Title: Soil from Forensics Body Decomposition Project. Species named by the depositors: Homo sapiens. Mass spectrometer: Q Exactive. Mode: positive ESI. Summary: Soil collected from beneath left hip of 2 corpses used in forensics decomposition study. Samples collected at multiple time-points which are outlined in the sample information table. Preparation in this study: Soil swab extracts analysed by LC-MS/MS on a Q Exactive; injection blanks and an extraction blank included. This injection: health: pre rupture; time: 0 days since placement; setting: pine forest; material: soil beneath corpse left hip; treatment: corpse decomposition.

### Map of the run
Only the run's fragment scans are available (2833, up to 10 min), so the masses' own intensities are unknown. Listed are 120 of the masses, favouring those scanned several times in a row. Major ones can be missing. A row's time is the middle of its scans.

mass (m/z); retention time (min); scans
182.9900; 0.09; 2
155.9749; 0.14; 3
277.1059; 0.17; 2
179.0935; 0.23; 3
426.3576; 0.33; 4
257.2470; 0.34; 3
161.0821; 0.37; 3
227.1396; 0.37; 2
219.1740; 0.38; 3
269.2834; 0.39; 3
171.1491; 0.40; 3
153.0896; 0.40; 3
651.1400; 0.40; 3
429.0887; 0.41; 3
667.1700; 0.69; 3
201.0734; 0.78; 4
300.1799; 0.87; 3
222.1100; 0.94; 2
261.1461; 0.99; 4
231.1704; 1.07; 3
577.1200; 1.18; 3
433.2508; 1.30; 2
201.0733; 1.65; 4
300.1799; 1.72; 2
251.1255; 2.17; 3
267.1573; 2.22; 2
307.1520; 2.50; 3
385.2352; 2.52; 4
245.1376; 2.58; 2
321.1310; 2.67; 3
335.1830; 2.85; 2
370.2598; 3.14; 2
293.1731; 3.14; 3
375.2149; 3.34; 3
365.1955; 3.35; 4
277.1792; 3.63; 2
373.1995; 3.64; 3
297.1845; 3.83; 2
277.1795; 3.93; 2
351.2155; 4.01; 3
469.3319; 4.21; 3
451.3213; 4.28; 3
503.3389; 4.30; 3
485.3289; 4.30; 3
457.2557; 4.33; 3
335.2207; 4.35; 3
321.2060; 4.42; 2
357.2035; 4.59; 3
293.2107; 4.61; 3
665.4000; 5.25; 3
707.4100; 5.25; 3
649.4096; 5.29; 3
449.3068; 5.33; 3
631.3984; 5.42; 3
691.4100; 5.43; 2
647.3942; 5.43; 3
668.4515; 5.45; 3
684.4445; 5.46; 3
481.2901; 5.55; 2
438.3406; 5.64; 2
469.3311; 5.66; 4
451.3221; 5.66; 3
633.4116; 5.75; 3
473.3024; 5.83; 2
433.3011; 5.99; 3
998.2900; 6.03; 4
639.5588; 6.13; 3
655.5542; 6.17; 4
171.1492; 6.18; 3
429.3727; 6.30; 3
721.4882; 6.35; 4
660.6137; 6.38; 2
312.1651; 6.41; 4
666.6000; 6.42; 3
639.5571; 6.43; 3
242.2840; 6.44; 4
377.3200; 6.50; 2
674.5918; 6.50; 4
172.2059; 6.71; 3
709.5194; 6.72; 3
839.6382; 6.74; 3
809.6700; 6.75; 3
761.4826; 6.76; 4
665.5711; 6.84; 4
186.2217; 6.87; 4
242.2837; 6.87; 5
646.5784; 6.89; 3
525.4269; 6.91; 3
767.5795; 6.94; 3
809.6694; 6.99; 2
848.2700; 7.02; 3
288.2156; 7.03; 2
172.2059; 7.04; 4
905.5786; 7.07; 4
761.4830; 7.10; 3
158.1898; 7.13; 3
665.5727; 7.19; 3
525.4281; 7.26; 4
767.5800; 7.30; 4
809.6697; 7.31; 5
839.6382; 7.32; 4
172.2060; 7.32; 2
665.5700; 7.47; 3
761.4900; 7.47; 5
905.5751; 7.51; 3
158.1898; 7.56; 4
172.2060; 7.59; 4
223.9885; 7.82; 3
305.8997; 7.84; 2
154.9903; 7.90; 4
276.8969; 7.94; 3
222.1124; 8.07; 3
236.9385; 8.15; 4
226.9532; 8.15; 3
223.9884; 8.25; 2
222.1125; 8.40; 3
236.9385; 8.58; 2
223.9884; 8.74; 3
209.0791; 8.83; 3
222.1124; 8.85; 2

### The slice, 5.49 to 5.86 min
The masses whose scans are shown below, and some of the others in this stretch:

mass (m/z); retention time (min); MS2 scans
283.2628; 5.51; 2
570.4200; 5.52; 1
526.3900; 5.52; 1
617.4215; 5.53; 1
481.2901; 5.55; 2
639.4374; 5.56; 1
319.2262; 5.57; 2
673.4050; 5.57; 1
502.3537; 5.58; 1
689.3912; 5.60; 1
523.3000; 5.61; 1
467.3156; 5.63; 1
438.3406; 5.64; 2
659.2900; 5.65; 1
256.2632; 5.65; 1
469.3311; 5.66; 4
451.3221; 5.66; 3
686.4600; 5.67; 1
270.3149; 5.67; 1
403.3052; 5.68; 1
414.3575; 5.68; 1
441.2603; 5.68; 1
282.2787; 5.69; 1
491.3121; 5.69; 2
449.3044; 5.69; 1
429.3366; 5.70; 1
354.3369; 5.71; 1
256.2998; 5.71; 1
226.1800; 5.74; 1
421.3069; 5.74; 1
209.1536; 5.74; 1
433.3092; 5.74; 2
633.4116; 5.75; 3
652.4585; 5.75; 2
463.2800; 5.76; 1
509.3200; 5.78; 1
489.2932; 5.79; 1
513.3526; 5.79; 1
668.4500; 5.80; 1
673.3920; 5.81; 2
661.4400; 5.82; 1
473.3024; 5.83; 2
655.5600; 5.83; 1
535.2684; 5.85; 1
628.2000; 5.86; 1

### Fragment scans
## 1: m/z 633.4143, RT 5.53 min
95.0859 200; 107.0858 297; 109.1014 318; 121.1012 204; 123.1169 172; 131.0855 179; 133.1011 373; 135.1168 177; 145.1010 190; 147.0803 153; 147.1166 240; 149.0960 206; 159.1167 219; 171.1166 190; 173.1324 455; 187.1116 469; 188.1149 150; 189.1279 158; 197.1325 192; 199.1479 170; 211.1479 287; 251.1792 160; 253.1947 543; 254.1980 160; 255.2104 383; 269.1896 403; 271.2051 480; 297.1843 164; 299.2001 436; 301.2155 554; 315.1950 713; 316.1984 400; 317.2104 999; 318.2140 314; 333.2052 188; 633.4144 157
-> Tentative composition C40H57O6+. Estimated probability 0.81.
Assigned peaks: 95.0859 = C7H11+ | 107.0858 = C8H11+ | 109.1014 = C8H13+ | 123.1169 = C9H15+ | 131.0855 = C10H11+ | 135.1168 = C10H15+ | 145.1010 = C11H13+ | 147.0803 = C10H11O+ | 147.1166 = C11H15+ | 149.0960 = C10H13O+ | 159.1167 = C12H15+ | 171.1166 = C13H15+ | 173.1324 = C13H17+ | 187.1116 = C13H15O+ | 189.1279 = C13H17O+ | 197.1325 = C15H17+ | 199.1479 = C15H19+ | 211.1479 = C16H19+ | 251.1792 = C19H23+ | 253.1947 = C19H25+ | 255.2104 = C19H27+ | 269.1896 = C19H25O+ | 271.2051 = C19H27O+ | 297.1843 = C20H25O2+ | 299.2001 = C20H27O2+ | 301.2155 = C20H29O2+ | 315.1950 = C20H27O3+ | 317.2104 = C20H29O3+ | 333.2052 = C20H29O4+ | 633.4144 = C40H57O6+ precursor

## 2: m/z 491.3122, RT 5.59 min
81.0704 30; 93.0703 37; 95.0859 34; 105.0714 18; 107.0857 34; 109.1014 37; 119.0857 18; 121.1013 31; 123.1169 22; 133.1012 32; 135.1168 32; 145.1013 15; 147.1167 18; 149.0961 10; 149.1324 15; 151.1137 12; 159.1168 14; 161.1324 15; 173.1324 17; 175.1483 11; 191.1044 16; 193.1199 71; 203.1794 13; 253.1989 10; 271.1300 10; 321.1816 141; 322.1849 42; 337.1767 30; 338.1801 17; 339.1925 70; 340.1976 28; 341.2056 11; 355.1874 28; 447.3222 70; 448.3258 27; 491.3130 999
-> Tentative composition C30H44NaO4+. Estimated probability 0.70.
Assigned peaks: 81.0704 = C6H9+ | 93.0703 = C7H9+ | 95.0859 = C7H11+ | 107.0857 = C8H11+ | 109.1014 = C8H13+ | 119.0857 = C9H11+ | 123.1169 = C9H15+ | 135.1168 = C10H15+ | 145.1013 = C11H13+ | 147.1167 = C11H15+ | 149.0961 = C10H13O+ | 149.1324 = C11H17+ | 159.1168 = C12H15+ | 161.1324 = C12H17+ | 173.1324 = C13H17+ | 175.1483 = C13H19+ | 191.1044 = C10H16NaO2+ | 193.1199 = C10H18NaO2+ | 203.1794 = C15H23+ | 271.1300 = C15H20NaO3+ | 321.1816 = C20H26NaO2+ | 337.1767 = C20H26NaO3+ | 339.1925 = C20H28NaO3+ | 355.1874 = C20H28NaO4+ | 447.3222 = C29H44NaO2+ loss of CO2 | 491.3130 = C30H44NaO4+ precursor

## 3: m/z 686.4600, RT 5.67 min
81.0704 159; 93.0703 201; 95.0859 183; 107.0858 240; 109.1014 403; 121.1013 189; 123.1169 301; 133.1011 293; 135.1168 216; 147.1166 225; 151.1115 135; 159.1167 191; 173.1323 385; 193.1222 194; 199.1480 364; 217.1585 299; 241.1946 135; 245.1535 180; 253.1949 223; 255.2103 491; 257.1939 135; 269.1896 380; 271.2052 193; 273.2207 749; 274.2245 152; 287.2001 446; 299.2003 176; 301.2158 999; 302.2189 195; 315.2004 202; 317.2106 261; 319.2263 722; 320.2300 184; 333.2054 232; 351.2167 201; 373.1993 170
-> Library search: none. Tentative formulas, best first: C40H64NO8+ 0.20. By mass alone: 173.1323 C13H17+, 159.1167 C12H15+, 147.1166 C11H15+, 135.1168 C10H15+, 123.1169 C9H15+, 109.1014 C8H13+, 107.0858 C8H11+, 95.0859 C7H11+, 93.0703 C7H9+, 81.0704 C6H9+.

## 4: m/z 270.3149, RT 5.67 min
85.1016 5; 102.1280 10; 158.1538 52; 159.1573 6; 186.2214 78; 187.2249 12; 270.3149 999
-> The ion is C18H40N+. This scan alone may not settle the call. Estimated probability 0.98.
Assigned peaks: 85.1016 = C6H13+ | 102.1280 = C6H16N+ | 186.2214 = C12H28N+ loss of C6H12 | 270.3149 = C18H40N+ precursor

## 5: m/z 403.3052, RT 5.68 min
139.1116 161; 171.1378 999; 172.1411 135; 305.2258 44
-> C22H43O6+; most likely C22H42O6 as [M+H]+. No structure assigned. Estimated probability 0.83.
Assigned peaks: 139.1116 = C9H15O+ | 171.1378 = C10H19O2+

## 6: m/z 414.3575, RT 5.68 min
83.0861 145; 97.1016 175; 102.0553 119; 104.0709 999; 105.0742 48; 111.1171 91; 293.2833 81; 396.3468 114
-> The ion is C24H48NO4+. Estimated probability 1.00. Class: Carboxylic acids and derivatives.
Assigned peaks: 83.0861 = C6H11+ | 97.1016 = C7H13+ | 102.0553 = C4H8NO2+ | 104.0709 = C4H10NO2+ | 111.1171 = C8H15+ | 293.2833 = C20H37O+ | 396.3468 = C24H46NO3+ loss of H2O

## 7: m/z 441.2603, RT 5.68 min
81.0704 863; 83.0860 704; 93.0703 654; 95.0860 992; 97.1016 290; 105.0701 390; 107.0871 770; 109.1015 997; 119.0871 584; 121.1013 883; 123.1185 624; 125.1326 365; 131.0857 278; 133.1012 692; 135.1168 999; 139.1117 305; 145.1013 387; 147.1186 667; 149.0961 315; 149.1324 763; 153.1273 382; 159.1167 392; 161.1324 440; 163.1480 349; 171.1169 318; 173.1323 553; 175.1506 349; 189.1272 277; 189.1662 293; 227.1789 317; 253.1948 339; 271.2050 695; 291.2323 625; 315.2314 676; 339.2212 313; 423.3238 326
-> Appears at about the same time as scan 5, and together they fit one molecule, C22H42O6, as [M+H]+ there and [M+K]+ here. Going by this scan only: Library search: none. Formula: undetermined. By mass alone: 173.1323 C13H17+, 171.1169 C13H15+, 163.1480 C12H19+, 161.1324 C12H17+, 159.1167 C12H15+, 149.1324 C11H17+, 145.1013 C11H13+, 135.1168 C10H15+, 131.0857 C10H11+, 125.1326 C9H17+, 109.1015 C8H13+, 105.0701 C8H9+, 97.1016 C7H13+, 95.0860 C7H11+, 93.0703 C7H9+, 83.0860 C6H11+, 81.0704 C6H9+.

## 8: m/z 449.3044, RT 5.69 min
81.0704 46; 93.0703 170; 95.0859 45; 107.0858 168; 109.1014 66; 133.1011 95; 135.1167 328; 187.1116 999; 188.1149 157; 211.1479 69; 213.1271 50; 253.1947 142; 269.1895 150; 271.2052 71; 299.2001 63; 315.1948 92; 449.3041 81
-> The ion is best explained as C30H41O3+.
Assigned peaks: 81.0704 = C6H9+ | 93.0703 = C7H9+ | 95.0859 = C7H11+ | 107.0858 = C8H11+ | 109.1014 = C8H13+ | 135.1167 = C10H15+ | 187.1116 = C13H15O+ | 211.1479 = C16H19+ | 213.1271 = C15H17O+ | 253.1947 = C19H25+ | 269.1895 = C19H25O+ | 271.2052 = C19H27O+ | 299.2001 = C20H27O2+ | 315.1948 = C20H27O3+ | 449.3041 = C30H41O3+ precursor

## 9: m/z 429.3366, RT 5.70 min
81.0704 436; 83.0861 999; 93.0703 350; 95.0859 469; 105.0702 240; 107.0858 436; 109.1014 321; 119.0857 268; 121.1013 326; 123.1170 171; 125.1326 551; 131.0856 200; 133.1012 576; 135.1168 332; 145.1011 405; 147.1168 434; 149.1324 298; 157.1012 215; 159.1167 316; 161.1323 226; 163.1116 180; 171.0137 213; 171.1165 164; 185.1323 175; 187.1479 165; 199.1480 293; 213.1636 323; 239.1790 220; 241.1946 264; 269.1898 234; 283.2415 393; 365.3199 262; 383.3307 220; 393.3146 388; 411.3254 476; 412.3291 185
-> C28H45O3+; most likely C28H44O3 as [M+H]+. No structure assigned. Estimated probability 0.73.
Assigned peaks: 81.0704 = C6H9+ | 83.0861 = C6H11+ | 93.0703 = C7H9+ | 95.0859 = C7H11+ | 105.0702 = C8H9+ | 107.0858 = C8H11+ | 109.1014 = C8H13+ | 119.0857 = C9H11+ | 123.1170 = C9H15+ | 125.1326 = C9H17+ | 131.0856 = C10H11+ | 135.1168 = C10H15+ | 145.1011 = C11H13+ | 147.1168 = C11H15+ | 149.1324 = C11H17+ | 157.1012 = C12H13+ | 159.1167 = C12H15+ | 161.1323 = C12H17+ | 163.1116 = C11H15O+ | 171.1165 = C13H15+ | 185.1323 = C14H17+ | 187.1479 = C14H19+ | 199.1480 = C15H19+ | 213.1636 = C16H21+ | 239.1790 = C18H23+ | 241.1946 = C18H25+ | 269.1898 = C19H25O+ | 283.2415 = C21H31+ | 365.3199 = C27H41+ loss of CH2O2 + H2O | 383.3307 = C27H43O+ loss of CH2O2 | 393.3146 = C28H41O+ loss of 2 H2O | 411.3254 = C28H43O2+ loss of H2O

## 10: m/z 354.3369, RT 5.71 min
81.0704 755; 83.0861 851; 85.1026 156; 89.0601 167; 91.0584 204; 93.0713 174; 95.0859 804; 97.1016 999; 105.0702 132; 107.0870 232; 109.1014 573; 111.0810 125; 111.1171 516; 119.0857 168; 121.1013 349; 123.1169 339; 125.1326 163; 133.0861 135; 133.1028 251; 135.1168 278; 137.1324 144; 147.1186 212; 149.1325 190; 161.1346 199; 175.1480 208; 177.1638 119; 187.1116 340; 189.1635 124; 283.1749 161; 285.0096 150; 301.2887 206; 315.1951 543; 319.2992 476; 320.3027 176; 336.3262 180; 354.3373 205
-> The ion is C22H44NO2+. Estimated probability 0.96.
Assigned peaks: 81.0704 = C6H9+ | 83.0861 = C6H11+ | 95.0859 = C7H11+ | 97.1016 = C7H13+ | 105.0702 = C8H9+ | 109.1014 = C8H13+ | 111.0810 = C7H11O+ | 111.1171 = C8H15+ | 119.0857 = C9H11+ | 123.1169 = C9H15+ | 125.1326 = C9H17+ | 135.1168 = C10H15+ | 137.1324 = C10H17+ | 149.1325 = C11H17+ | 175.1480 = C13H19+ | 177.1638 = C13H21+ | 189.1635 = C14H21+ | 301.2887 = C22H37+ loss of 2 H2O + NH3 | 319.2992 = C22H39O+ loss of H2O + NH3 | 336.3262 = C22H42NO+ loss of H2O | 354.3373 = C22H44NO2+ precursor

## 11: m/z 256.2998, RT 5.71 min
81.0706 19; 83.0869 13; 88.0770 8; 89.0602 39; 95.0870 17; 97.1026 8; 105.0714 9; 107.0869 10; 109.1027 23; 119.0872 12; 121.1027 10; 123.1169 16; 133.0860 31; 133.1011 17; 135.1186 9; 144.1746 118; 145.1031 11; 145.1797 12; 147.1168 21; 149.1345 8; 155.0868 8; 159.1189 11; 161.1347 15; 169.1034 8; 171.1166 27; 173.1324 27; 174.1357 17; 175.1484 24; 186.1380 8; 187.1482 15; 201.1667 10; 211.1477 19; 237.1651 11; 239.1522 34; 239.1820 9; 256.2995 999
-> The ion is C17H38N+. This scan alone may not settle the call.

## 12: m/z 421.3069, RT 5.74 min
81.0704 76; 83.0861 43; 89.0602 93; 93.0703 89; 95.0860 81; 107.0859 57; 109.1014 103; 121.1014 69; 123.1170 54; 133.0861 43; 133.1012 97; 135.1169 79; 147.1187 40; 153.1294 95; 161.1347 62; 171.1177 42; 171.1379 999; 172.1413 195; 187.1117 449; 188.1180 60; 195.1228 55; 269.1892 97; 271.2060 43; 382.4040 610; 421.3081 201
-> Tentative composition C27H42NaO2+. Another ion of the same compound would help confirm this. Estimated probability 0.86.
Assigned peaks: 81.0704 = C6H9+ | 83.0861 = C6H11+ | 93.0703 = C7H9+ | 95.0860 = C7H11+ | 107.0859 = C8H11+ | 109.1014 = C8H13+ | 123.1170 = C9H15+ | 135.1169 = C10H15+ | 171.1177 = C13H15+ | 171.1379 = C10H19O2+ | 187.1117 = C13H15O+ | 269.1892 = C19H25O+ | 271.2060 = C19H27O+ | 421.3081 = C27H42NaO2+ precursor

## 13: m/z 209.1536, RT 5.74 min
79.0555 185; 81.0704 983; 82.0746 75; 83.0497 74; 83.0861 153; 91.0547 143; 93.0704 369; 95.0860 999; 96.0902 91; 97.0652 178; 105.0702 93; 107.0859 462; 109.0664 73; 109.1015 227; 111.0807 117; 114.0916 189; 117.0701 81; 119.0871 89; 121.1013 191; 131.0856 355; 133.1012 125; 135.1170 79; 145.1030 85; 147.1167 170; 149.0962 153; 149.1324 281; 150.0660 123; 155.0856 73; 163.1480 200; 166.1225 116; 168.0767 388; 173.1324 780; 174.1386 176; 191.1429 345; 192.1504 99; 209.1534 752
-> The ion is C13H21O2+. Estimated probability 1.00.
Assigned peaks: 81.0704 = C6H9+ | 83.0497 = C5H7O+ | 83.0861 = C6H11+ | 91.0547 = C7H7+ | 93.0704 = C7H9+ | 95.0860 = C7H11+ | 97.0652 = C6H9O+ | 105.0702 = C8H9+ | 107.0859 = C8H11+ | 109.1015 = C8H13+ | 111.0807 = C7H11O+ loss of C6H10O | 131.0856 = C10H11+ | 135.1170 = C10H15+ loss of C3H6O2 | 147.1167 = C11H15+ loss of C2H6O2 | 149.0962 = C10H13O+ loss of C3H8O | 149.1324 = C11H17+ loss of C2H4O2 | 163.1480 = C12H19+ loss of CH2O2 | 173.1324 = C13H17+ loss of 2 H2O | 191.1429 = C13H19O+ loss of H2O | 209.1534 = C13H21O2+ precursor

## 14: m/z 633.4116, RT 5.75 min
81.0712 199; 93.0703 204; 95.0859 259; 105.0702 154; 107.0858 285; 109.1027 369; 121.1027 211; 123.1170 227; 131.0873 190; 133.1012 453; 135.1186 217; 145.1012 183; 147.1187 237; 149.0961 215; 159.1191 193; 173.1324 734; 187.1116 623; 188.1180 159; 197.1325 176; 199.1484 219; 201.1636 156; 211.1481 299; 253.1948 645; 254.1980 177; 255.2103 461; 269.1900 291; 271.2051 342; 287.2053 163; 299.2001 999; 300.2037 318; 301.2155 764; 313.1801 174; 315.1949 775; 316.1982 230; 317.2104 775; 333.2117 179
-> Tentative composition C40H57O6+. Estimated probability 0.81.
Assigned peaks: 93.0703 = C7H9+ | 95.0859 = C7H11+ | 105.0702 = C8H9+ | 107.0858 = C8H11+ | 123.1170 = C9H15+ | 145.1012 = C11H13+ | 149.0961 = C10H13O+ | 173.1324 = C13H17+ | 187.1116 = C13H15O+ | 197.1325 = C15H17+ | 199.1484 = C15H19+ | 201.1636 = C15H21+ | 211.1481 = C16H19+ | 253.1948 = C19H25+ | 255.2103 = C19H27+ | 269.1900 = C19H25O+ | 271.2051 = C19H27O+ | 299.2001 = C20H27O2+ | 301.2155 = C20H29O2+ | 313.1801 = C20H25O3+ | 315.1949 = C20H27O3+ | 317.2104 = C20H29O3+

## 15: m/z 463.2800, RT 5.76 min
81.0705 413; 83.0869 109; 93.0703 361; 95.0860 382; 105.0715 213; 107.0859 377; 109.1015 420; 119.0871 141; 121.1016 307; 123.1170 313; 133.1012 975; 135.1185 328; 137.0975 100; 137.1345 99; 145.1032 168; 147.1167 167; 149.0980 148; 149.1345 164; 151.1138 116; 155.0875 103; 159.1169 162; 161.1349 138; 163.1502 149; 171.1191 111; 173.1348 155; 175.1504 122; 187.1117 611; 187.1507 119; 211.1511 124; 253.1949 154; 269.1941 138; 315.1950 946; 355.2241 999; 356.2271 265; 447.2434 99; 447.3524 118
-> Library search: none. Formula: undetermined. By mass alone: 159.1169 C12H15+, 147.1167 C11H15+, 123.1170 C9H15+, 109.1015 C8H13+, 107.0859 C8H11+, 95.0860 C7H11+, 93.0703 C7H9+, 81.0705 C6H9+.

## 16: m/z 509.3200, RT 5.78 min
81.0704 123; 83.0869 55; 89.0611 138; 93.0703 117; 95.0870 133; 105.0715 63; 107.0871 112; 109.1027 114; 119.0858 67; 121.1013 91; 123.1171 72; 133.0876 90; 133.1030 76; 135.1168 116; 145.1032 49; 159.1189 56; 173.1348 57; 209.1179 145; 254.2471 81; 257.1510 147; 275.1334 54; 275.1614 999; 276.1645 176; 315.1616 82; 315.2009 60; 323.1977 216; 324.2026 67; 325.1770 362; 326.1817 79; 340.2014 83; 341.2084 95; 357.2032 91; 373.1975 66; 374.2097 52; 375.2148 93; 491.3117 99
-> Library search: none. Formula: undetermined. By mass alone: 135.1168 C10H15+, 123.1171 C9H15+, 119.0858 C9H11+, 93.0703 C7H9+, 81.0704 C6H9+.

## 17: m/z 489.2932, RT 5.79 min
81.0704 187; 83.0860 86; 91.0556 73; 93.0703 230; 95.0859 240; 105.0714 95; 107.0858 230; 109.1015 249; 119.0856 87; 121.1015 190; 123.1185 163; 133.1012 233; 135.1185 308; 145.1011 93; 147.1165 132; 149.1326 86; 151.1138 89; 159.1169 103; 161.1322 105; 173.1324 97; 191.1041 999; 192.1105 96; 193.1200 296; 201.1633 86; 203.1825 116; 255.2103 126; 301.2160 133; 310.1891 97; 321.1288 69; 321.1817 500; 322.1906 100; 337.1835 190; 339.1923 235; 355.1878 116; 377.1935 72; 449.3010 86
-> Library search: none. Formula: undetermined. By mass alone: 173.1324 C13H17+, 161.1322 C12H17+, 159.1169 C12H15+, 149.1326 C11H17+, 147.1165 C11H15+, 145.1011 C11H13+, 119.0856 C9H11+, 109.1015 C8H13+, 107.0858 C8H11+, 95.0859 C7H11+, 93.0703 C7H9+, 83.0860 C6H11+, 81.0704 C6H9+.

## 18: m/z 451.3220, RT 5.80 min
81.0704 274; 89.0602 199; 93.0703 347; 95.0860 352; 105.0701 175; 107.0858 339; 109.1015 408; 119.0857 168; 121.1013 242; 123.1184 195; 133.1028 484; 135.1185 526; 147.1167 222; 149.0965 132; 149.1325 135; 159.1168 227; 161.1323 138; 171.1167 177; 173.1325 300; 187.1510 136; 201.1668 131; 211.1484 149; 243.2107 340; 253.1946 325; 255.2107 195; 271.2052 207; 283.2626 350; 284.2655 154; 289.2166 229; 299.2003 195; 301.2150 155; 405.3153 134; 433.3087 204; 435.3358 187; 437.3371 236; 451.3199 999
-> The ion is C30H43O3+. Estimated probability 0.99.
Assigned peaks: 81.0704 = C6H9+ | 93.0703 = C7H9+ | 95.0860 = C7H11+ | 105.0701 = C8H9+ | 107.0858 = C8H11+ | 109.1015 = C8H13+ | 119.0857 = C9H11+ | 147.1167 = C11H15+ | 149.0965 = C10H13O+ | 149.1325 = C11H17+ | 159.1168 = C12H15+ | 161.1323 = C12H17+ | 171.1167 = C13H15+ | 173.1325 = C13H17+ | 211.1484 = C16H19+ | 243.2107 = C18H27+ | 253.1946 = C19H25+ | 255.2107 = C19H27+ | 271.2052 = C19H27O+ | 283.2626 = C18H35O2+ | 289.2166 = C19H29O2+ | 299.2003 = C20H27O2+ | 301.2150 = C20H29O2+ | 405.3153 = C29H41O+ loss of CH2O2 | 433.3087 = C30H41O2+ loss of H2O | 451.3199 = C30H43O3+ precursor

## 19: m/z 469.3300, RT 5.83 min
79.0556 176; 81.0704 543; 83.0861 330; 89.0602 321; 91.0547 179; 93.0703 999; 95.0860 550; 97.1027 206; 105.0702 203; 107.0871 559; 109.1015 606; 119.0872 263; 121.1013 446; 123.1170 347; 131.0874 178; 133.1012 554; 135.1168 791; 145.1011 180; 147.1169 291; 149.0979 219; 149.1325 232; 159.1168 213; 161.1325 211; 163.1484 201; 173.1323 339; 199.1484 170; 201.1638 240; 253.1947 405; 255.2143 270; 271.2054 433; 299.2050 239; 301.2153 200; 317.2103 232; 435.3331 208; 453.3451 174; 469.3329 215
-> C30H45O4+; most likely C30H44O4 as [M+H]+. No structure assigned. Estimated probability 0.75.
Assigned peaks: 81.0704 = C6H9+ | 83.0861 = C6H11+ | 91.0547 = C7H7+ | 93.0703 = C7H9+ | 95.0860 = C7H11+ | 105.0702 = C8H9+ | 109.1015 = C8H13+ | 123.1170 = C9H15+ | 135.1168 = C10H15+ | 145.1011 = C11H13+ | 147.1169 = C11H15+ | 149.1325 = C11H17+ | 159.1168 = C12H15+ | 161.1325 = C12H17+ | 163.1484 = C12H19+ | 173.1323 = C13H17+ | 199.1484 = C15H19+ | 201.1638 = C15H21+ | 253.1947 = C19H25+ | 271.2054 = C19H27O+ | 301.2153 = C20H29O2+ | 317.2103 = C20H29O3+ | 469.3329 = C30H45O4+ precursor

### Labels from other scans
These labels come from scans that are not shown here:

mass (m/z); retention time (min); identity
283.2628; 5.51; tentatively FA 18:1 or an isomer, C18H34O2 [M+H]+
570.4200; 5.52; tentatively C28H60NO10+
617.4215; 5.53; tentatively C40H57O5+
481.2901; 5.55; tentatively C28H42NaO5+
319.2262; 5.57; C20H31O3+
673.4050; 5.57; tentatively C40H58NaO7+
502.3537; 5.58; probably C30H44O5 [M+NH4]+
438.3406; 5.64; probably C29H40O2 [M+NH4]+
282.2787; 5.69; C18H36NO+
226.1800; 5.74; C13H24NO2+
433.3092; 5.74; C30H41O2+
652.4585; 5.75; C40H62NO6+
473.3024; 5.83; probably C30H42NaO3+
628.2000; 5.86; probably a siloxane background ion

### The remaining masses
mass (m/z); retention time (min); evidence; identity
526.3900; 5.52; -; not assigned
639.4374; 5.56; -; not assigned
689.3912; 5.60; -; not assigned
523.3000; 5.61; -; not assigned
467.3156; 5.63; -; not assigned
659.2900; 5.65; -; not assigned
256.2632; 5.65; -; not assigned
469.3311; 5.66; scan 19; probably C30H44O4 [M+H]+
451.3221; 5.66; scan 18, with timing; probably [M+H-H2O]+ of the molecule that gives 469.3311 (C30H44O4)
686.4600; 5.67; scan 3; not assigned
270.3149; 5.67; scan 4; probably C18H40N+
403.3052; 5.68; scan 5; probably C22H42O6 [M+H]+
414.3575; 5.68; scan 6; C24H48NO4+
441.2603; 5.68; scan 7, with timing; probably [M+K]+ of the molecule that gives 403.3052 (C22H42O6)
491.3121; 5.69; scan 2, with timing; probably [M+Na]+ of the molecule that gives 469.3311 (C30H44O4)
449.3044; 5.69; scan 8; C30H41O3+
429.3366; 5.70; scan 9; probably C28H44O3 [M+H]+
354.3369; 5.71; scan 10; C22H44NO2+
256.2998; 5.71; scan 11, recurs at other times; probably C17H38N+ (perhaps background, or a peak's tail)
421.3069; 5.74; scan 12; tentatively C27H42NaO2+
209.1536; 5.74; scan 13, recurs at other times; C13H21O2+ (perhaps background, or a peak's tail)
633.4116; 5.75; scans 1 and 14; tentatively C40H57O6+
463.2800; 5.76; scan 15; not assigned
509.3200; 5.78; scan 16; not assigned
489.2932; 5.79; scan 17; not assigned
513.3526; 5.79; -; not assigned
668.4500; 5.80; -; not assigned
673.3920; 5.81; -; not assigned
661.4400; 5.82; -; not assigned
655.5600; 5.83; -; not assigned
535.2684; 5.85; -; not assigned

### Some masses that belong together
- At 5.66 min, 3 masses probably come from one molecule, C30H44O4: 469.3311 [M+H]+, 491.3121 [M+Na]+ and 451.3221 [M+H-H2O]+.
- At 5.68 min, 2 masses probably come from one molecule, C22H42O6: 403.3052 [M+H]+ and 441.2603 [M+K]+.